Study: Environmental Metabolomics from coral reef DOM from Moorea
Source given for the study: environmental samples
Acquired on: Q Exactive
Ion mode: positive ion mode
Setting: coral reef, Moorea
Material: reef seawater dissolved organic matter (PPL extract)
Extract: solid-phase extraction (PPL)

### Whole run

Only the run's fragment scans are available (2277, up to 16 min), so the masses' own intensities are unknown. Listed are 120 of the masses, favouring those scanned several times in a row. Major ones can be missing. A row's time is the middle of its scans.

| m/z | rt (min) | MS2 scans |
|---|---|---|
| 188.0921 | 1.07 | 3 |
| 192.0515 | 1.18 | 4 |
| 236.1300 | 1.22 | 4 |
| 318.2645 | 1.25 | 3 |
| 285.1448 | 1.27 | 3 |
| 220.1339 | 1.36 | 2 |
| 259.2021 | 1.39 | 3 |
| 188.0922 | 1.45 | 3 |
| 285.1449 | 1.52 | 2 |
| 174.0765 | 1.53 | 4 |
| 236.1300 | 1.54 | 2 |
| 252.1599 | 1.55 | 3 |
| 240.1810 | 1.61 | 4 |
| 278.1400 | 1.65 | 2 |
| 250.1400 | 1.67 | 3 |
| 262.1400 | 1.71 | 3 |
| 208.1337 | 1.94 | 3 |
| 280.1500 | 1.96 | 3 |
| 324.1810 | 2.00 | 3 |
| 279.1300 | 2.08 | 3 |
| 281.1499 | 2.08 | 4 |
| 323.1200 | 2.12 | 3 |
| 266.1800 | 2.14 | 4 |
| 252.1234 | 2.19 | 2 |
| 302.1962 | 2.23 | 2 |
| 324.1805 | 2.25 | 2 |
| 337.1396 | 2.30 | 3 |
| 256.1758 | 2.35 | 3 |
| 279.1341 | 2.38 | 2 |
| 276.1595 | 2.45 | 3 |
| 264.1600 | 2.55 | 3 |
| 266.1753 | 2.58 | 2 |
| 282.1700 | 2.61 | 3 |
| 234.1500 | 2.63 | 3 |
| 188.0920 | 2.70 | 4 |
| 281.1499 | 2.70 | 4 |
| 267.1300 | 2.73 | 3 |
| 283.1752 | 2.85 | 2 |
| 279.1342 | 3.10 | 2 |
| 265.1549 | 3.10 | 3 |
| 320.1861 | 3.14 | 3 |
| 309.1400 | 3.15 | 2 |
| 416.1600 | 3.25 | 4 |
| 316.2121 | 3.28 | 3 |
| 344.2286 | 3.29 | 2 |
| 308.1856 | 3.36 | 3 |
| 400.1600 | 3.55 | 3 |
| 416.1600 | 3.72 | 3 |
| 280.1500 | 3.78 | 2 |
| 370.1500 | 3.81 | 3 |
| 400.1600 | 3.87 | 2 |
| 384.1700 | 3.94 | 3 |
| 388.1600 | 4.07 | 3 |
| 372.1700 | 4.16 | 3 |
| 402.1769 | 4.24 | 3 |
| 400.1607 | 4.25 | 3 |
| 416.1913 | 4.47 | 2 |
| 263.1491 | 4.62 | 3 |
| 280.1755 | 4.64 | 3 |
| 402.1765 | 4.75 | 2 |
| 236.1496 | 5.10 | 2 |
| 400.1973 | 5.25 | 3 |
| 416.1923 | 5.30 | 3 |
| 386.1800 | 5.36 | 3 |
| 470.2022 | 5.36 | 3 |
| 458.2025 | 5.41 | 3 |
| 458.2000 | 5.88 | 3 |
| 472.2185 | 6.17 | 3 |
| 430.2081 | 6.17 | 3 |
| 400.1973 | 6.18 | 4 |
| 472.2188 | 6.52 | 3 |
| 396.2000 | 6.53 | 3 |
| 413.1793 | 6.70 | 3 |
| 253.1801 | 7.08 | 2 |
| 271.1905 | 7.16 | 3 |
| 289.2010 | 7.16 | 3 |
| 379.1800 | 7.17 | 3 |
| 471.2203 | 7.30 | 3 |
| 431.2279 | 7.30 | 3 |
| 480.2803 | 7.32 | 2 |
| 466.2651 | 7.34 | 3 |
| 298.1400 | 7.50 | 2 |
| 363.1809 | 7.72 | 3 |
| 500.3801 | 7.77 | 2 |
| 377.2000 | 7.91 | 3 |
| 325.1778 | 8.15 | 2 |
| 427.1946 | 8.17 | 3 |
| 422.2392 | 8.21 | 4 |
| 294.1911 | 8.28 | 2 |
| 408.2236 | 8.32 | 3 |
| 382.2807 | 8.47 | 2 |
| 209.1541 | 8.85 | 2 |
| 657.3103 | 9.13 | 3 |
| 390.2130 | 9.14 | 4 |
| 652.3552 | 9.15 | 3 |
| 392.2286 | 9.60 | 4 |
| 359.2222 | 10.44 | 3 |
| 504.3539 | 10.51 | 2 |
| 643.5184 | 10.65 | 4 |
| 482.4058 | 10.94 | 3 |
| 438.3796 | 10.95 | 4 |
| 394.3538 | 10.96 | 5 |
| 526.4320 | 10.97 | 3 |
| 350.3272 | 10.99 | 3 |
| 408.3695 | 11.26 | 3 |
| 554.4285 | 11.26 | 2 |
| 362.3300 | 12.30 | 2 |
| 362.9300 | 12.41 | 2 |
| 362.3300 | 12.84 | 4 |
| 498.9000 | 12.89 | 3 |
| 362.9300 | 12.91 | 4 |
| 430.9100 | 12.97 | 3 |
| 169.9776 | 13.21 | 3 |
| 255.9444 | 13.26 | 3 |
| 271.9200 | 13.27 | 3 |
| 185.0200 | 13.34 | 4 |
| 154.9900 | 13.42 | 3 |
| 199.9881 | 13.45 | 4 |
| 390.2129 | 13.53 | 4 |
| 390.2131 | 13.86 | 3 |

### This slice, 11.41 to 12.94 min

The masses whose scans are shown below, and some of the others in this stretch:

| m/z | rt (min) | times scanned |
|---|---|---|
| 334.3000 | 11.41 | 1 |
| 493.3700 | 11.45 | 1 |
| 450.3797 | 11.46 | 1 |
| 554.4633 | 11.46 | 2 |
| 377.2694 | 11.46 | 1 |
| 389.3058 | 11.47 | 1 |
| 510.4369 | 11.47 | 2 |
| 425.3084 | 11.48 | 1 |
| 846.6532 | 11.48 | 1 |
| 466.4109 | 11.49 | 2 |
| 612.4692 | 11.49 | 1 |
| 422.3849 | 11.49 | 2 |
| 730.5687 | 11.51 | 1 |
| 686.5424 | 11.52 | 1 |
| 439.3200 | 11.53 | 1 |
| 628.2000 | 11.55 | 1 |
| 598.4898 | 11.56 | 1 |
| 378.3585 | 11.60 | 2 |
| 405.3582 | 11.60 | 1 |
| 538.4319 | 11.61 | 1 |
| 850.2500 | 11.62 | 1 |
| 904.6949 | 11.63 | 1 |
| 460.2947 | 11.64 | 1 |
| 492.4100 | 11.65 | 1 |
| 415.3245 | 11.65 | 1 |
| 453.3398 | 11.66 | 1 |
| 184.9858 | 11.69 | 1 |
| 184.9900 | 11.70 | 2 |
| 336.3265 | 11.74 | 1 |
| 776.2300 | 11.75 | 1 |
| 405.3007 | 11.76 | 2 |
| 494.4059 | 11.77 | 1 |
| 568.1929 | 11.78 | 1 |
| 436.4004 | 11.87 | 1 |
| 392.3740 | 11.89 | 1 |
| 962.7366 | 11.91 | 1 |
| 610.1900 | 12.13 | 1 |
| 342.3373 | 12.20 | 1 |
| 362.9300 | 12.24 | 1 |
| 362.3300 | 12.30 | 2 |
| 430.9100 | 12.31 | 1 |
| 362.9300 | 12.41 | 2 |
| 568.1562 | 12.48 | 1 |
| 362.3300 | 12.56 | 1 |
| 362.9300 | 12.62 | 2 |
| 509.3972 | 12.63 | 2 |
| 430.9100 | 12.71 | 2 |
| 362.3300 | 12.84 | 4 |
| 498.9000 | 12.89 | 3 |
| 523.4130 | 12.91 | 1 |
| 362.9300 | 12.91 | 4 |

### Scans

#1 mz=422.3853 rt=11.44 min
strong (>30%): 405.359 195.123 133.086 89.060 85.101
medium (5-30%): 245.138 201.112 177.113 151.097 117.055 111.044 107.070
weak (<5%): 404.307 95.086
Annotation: Losses from the precursor: NH3 to 405.359. Low-mass fragments fit 151.097 C6H15O4+, 133.086 C6H13O3+, 117.055 C5H9O3+, 111.044 C6H7O2+, 107.070 C4H11O3+, 89.060 C4H9O2+, 85.101 C6H13+. Often a marker: 133.086 (polyethylene glycol unit), 89.060 (polyethylene glycol unit); isomers are possible.

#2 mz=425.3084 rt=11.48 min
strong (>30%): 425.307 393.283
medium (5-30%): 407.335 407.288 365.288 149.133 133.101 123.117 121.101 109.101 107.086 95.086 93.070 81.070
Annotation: Losses from the precursor: CH4O to 393.283. Low-mass fragments fit 149.133 C11H17+, 133.101 C10H13+, 123.117 C9H15+, 121.101 C9H13+, 109.101 C8H13+, 107.086 C8H11+, 95.086 C7H11+, 93.070 C7H9+, 81.070 C6H9+. Tentative formulas, best first: C25H45O3S+, score 0.44.

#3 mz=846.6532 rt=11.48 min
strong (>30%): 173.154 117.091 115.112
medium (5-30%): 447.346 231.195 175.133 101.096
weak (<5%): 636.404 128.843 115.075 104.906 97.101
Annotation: Likely formula C43H88O14 ([M+NH4]+, ion C43H92NO14+). Class: Organooxygen compounds.
Structure candidates for C43H88O14 [M+NH4]+, most likely first: CCCCOCC(C)OCC(C)OCC(C)OCC(C)OCC(C)OCC(C)OCC(C)OCC(C)OCC(C)OCC(C)OCC(C)OCC(C)OCC(C)O (in silico) 17%; CCCCOC(C)COC(C)COC(C)COC(C)COC(C)COC(C)COC(C)COC(C)COC(C)COC(C)COC(C)COC(C)COC(C)CO 9%; other 74%
Annotated peaks: 231.195: C13H27O3+; 175.133: C9H19O3+; 173.154: C10H21O2+; 117.091: C6H13O2+; 115.112: C7H15O+; 101.096: C6H13O+

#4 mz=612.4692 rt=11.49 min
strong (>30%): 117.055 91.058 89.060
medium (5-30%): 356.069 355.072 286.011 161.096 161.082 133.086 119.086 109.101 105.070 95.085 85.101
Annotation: Likely formula C31H62O10 ([M+NH4]+, ion C31H66NO10+). Class: Carboxylic acids and derivatives. This scan alone may not settle the call.
Structure candidates for C31H62O10 [M+NH4]+, most likely first: CCCCCCCCCCCCCCOCCOCCOCCOCCOCCOCCOCCOCC(=O)OC (in silico) 16%; other 84%
Annotated peaks: 161.096: C11H13O+; 161.082: C7H13O4+; 133.086: C6H13O3+; 119.086: C9H11+; 117.055: C5H9O3+; 109.101: C8H13+; 105.070: C8H9+; 95.085: C7H11+; 89.060: C4H9O2+; 85.101: C6H13+

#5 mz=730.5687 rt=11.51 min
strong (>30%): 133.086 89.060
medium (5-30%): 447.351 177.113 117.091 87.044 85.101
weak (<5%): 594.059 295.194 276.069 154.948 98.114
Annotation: Tentatively CCCCCCCCCCCCCCCOCCOCCOCCOCCOCCOCCOCCOCCOCCOCCOCCO or a related isomer (C37H76O12, [M+NH4]+). Class: Organooxygen compounds.
Structure candidates for C37H76O12 [M+NH4]+, most likely first: CCCCCCCCCCCCCCCOCCOCCOCCOCCOCCOCCOCCOCCOCCOCCOCCO 41%; other 59%
Annotated peaks: 177.113: C8H17O4+; 133.086: C6H13O3+; 117.091: C6H13O2+; 89.060: C4H9O2+; 87.044: C4H7O2+; 85.101: C6H13+

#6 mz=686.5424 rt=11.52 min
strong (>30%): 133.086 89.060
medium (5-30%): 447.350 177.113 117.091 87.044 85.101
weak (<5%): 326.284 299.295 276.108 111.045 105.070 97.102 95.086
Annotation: Tentatively CCCCCCCCCCCCCCCOCCOCCOCCOCCOCCOCCOCCOCCOCCOCCO or a related isomer (C35H72O11, [M+NH4]+). Class: Organooxygen compounds.
Annotated peaks: 299.295: C19H39O2+; 177.113: C8H17O4+; 133.086: C6H13O3+; 117.091: C6H13O2+; 97.102: C7H13+; 95.086: C7H11+; 89.060: C4H9O2+; 87.044: C4H7O2+; 85.101: C6H13+

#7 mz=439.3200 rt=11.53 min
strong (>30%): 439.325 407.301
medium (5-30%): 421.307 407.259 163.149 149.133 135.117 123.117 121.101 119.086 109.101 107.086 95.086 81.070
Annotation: Low-mass fragments fit 163.149 C12H19+, 149.133 C11H17+, 135.117 C10H15+, 123.117 C9H15+, 121.101 C9H13+, 119.086 C9H11+, 109.101 C8H13+, 107.086 C8H11+, 95.086 C7H11+, 81.070 C6H9+.

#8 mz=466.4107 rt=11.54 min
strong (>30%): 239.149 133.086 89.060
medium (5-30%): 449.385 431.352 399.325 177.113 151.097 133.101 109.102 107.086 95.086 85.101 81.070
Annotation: Tentatively CCCCCCCCCCCCCCCOCCOCCOCCOCCOCCO or a related isomer (C25H52O6, [M+NH4]+). Class: Organooxygen compounds.
Structure candidates for C25H52O6 [M+NH4]+, most likely first: CCCCCCCCCCCCCCCOCCOCCOCCOCCOCCO 34%; other 66%
Annotated peaks: 449.385: C25H53O6+ (NH3 lost); 239.149: C10H23O6+; 151.097: C6H15O4+; 133.101: C10H13+; 109.102: C8H13+; 107.086: C8H11+; 95.086: C7H11+; 85.101: C6H13+; 81.070: C6H9+

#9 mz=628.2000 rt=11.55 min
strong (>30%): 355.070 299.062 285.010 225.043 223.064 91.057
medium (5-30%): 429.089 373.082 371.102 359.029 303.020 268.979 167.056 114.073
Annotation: Reads as siloxane background ion.

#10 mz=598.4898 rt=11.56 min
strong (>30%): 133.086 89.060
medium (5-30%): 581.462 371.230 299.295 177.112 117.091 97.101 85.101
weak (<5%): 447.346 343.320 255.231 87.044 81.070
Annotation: Tentatively CCCCCCCCCCCCCCCOCCOCCOCCOCCOCCOCCOCCOCCO or a related isomer (C31H64O9, [M+NH4]+). Class: Organooxygen compounds.
Annotated peaks: 581.462: C31H65O9+ (NH3 lost); 371.230: C16H35O9+; 299.295: C19H39O2+; 117.091: C6H13O2+; 97.101: C7H13+; 87.044: C4H7O2+; 85.101: C6H13+; 81.070: C6H9+

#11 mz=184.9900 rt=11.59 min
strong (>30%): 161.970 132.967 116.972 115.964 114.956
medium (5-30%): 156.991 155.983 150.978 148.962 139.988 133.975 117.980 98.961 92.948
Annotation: Reads as inorganic or metal-containing ion.

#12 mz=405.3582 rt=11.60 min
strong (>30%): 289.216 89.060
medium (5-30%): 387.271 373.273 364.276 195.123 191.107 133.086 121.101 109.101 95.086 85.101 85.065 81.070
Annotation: Likely formula C23H48O5 ([M+H]+, ion C23H49O5+). Some main peaks are unassigned, so the spectrum may be mixed.

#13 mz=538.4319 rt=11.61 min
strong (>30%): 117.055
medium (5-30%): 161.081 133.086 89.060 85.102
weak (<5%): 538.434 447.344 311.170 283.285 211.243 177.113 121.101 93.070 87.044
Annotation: Tentatively CCCCCCCCCCCCCCCOCCOCCOCCOCCOCCOCC(=O)OC or a related isomer (C28H56O8, [M+NH4]+). Class: Carboxylic acids and derivatives.
Structure candidates for C28H56O8 [M+NH4]+, most likely first: CCCCCCCCCCCCCCCOCCOCCOCCOCCOCCOCC(=O)OC 39%; other 61%
Annotated peaks: 538.434: C28H60NO8+ (precursor); 161.081: C7H13O4+; 117.055: C5H9O3+; 85.102: C6H13+

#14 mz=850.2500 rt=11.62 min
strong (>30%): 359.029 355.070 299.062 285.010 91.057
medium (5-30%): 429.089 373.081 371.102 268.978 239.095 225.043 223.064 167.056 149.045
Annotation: Reads as siloxane background ion.

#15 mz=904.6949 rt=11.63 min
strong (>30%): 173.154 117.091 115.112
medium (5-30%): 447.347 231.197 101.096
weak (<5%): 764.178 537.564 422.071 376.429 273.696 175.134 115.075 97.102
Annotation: Tentative composition C46H98NO15+.
Structure candidates for C46H94O15 [M+NH4]+, most likely first: CCCCOCC(C)OCC(C)OCC(C)OCC(C)OCC(C)OCC(C)OCC(C)OCC(C)OCC(C)OCC(C)OCC(C)OCC(C)OCC(C)OCC(C)O 43%; CCCCOC(C)COC(C)COC(C)COC(C)COC(C)COC(C)COC(C)COC(C)COC(C)COC(C)COC(C)COC(C)COC(C)COC(C)CO 9%; other 48%
Annotated peaks: 447.347: C28H47O4+; 173.154: C10H21O2+; 117.091: C6H13O2+; 115.112: C7H15O+; 115.075: C6H11O2+; 101.096: C6H13O+; 97.102: C7H13+

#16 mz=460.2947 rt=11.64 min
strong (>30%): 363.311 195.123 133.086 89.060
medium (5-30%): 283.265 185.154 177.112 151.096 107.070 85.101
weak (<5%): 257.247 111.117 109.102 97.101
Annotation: [M+NH4]+ of C20H42O8S; probably CCCCCCCCCCCCOCCOCCOCCOCCOS(=O)(=O)O or a near isomer. Class: Organic sulfuric acids and derivatives.
Annotated peaks: 363.311: C20H43O5+ (H3NO3S lost); 283.265: C18H35O2+; 257.247: C16H33O2+; 195.123: C8H19O5+; 185.154: C11H21O2+; 177.112: C8H17O4+; 151.096: C6H15O4+; 133.086: C6H13O3+; 107.070: C4H11O3+; 89.060: C4H9O2+; 85.101: C6H13+

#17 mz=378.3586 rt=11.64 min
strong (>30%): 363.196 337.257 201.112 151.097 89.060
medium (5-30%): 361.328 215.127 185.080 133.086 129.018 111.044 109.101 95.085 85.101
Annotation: Likely formula C21H44O4 ([M+NH4]+, ion C21H48NO4+). Class: Organooxygen compounds.
Structure candidates for C21H44O4 [M+NH4]+, most likely first: 2-[2-(2-pentadecoxyethoxy)ethoxy]ethanol, CCCCCCCCCCCCCCCOCCOCCOCCO 46%; other 54%
Annotated peaks: 151.097: C6H15O4+; 109.101: C8H13+; 95.085: C7H11+; 85.101: C6H13+

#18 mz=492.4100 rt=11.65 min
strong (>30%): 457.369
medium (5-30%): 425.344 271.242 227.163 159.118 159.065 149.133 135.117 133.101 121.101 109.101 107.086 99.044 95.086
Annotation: Low-mass fragments fit 159.118 C12H15+, 149.133 C11H17+, 135.117 C10H15+, 133.101 C10H13+, 121.101 C9H13+, 109.101 C8H13+, 107.086 C8H11+, 99.044 C5H7O2+, 95.086 C7H11+.

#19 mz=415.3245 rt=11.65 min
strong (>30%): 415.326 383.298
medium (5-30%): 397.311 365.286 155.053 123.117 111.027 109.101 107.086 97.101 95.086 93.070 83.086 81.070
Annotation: Losses from the precursor: CH4O to 383.298. Tentative formulas, best first: C24H47O3S+, score 0.64. Under C24H47O3S+: assigned ions: 383.298 C23H43O2S+, 365.286 C23H41OS+, 155.053 C8H11OS+, 123.117 C9H15+, 111.027 C6H7S+, 109.101 C8H13+, 107.086 C8H11+, 97.101 C7H13+, 95.086 C7H11+, 93.070 C7H9+, 83.086 C6H11+, 81.070 C6H9+.

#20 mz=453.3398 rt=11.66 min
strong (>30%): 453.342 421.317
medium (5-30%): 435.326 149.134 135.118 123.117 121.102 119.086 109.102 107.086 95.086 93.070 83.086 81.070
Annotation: Low-mass fragments fit 135.118 C10H15+, 123.117 C9H15+, 121.102 C9H13+, 119.086 C9H11+, 109.102 C8H13+, 107.086 C8H11+, 95.086 C7H11+, 93.070 C7H9+, 83.086 C6H11+, 81.070 C6H9+.

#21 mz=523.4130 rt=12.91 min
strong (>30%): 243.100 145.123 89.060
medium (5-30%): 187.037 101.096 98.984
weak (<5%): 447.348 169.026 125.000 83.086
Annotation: Tentative formulas, best first: C28H60O6P+, score 0.77; C33H56NaO3+, score 0.21. Top candidate: [M+H]+ of C28H59O6P. Under C28H60O6P+: assigned product ions: 243.100 C8H20O6P+, 187.037 C4H12O6P+, 145.123 C8H17O2+, 125.000 C2H6O4P+, 101.096 C6H13O+, 98.984 H4O4P+.

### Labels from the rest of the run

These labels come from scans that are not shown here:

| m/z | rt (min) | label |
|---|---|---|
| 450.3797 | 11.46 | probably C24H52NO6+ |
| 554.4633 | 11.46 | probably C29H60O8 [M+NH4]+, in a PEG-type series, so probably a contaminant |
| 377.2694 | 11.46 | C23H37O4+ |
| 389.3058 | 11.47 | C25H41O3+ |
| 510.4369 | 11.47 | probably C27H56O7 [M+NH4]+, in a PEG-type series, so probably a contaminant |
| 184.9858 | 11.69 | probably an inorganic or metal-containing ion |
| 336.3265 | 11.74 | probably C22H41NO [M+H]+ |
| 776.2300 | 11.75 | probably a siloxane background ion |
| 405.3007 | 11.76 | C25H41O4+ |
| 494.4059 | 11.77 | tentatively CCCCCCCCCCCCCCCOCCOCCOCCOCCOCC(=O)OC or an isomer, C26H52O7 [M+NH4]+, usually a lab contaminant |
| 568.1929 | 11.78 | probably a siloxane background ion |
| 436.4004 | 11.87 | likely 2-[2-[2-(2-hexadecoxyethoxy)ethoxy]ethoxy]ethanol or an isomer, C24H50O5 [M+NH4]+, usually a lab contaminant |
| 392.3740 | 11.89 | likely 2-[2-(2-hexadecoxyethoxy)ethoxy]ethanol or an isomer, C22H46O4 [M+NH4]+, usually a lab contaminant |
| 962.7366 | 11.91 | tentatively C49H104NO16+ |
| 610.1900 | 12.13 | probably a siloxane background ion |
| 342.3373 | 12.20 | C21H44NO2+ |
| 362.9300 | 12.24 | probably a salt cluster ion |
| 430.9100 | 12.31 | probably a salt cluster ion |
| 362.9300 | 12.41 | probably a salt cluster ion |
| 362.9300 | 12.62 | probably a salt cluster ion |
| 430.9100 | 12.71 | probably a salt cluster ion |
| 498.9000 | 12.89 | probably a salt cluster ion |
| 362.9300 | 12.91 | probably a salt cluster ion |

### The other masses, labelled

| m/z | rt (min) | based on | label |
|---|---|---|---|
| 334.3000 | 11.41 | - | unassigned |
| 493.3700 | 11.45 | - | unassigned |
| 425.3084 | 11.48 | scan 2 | unassigned |
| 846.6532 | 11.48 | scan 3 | probably C43H88O14 [M+NH4]+ |
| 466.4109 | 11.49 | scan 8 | tentatively CCCCCCCCCCCCCCCOCCOCCOCCOCCOCCO or an isomer, C25H52O6 [M+NH4]+, usually a lab contaminant |
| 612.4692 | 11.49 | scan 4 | probably C31H62O10 [M+NH4]+ |
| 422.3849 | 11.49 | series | probably an ethoxylated polymer, in a series with steps of C2H4O |
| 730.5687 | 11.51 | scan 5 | tentatively CCCCCCCCCCCCCCCOCCOCCOCCOCCOCCOCCOCCOCCOCCOCCOCCO or an isomer, C37H76O12 [M+NH4]+, usually a lab contaminant |
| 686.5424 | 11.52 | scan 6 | tentatively CCCCCCCCCCCCCCCOCCOCCOCCOCCOCCOCCOCCOCCOCCOCCO or an isomer, C35H72O11 [M+NH4]+, usually a lab contaminant |
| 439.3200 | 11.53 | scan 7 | unassigned |
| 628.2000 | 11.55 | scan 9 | probably a siloxane background ion |
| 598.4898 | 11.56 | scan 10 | tentatively CCCCCCCCCCCCCCCOCCOCCOCCOCCOCCOCCOCCOCCO or an isomer, C31H64O9 [M+NH4]+, usually a lab contaminant |
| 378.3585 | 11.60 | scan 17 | probably C21H44O4 [M+NH4]+, in a PEG-type series, so probably a contaminant |
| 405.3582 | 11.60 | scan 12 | probably C23H48O5 [M+H]+ (the spectrum may be mixed) |
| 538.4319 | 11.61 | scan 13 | tentatively CCCCCCCCCCCCCCCOCCOCCOCCOCCOCCOCC(=O)OC or an isomer, C28H56O8 [M+NH4]+, usually a lab contaminant |
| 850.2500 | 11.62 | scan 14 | probably a siloxane background ion |
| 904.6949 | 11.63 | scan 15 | tentatively C46H98NO15+ |
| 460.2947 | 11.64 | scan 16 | likely CCCCCCCCCCCCOCCOCCOCCOCCOS(=O)(=O)O or an isomer, C20H42O8S [M+NH4]+, usually a lab contaminant |
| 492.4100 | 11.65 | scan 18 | unassigned |
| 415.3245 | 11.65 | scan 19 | unassigned |
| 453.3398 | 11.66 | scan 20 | unassigned |
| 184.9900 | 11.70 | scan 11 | probably an inorganic or metal-containing ion |
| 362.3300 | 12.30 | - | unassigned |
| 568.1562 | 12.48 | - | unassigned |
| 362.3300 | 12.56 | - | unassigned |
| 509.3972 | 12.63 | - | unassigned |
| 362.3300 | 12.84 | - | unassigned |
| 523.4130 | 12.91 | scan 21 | unassigned |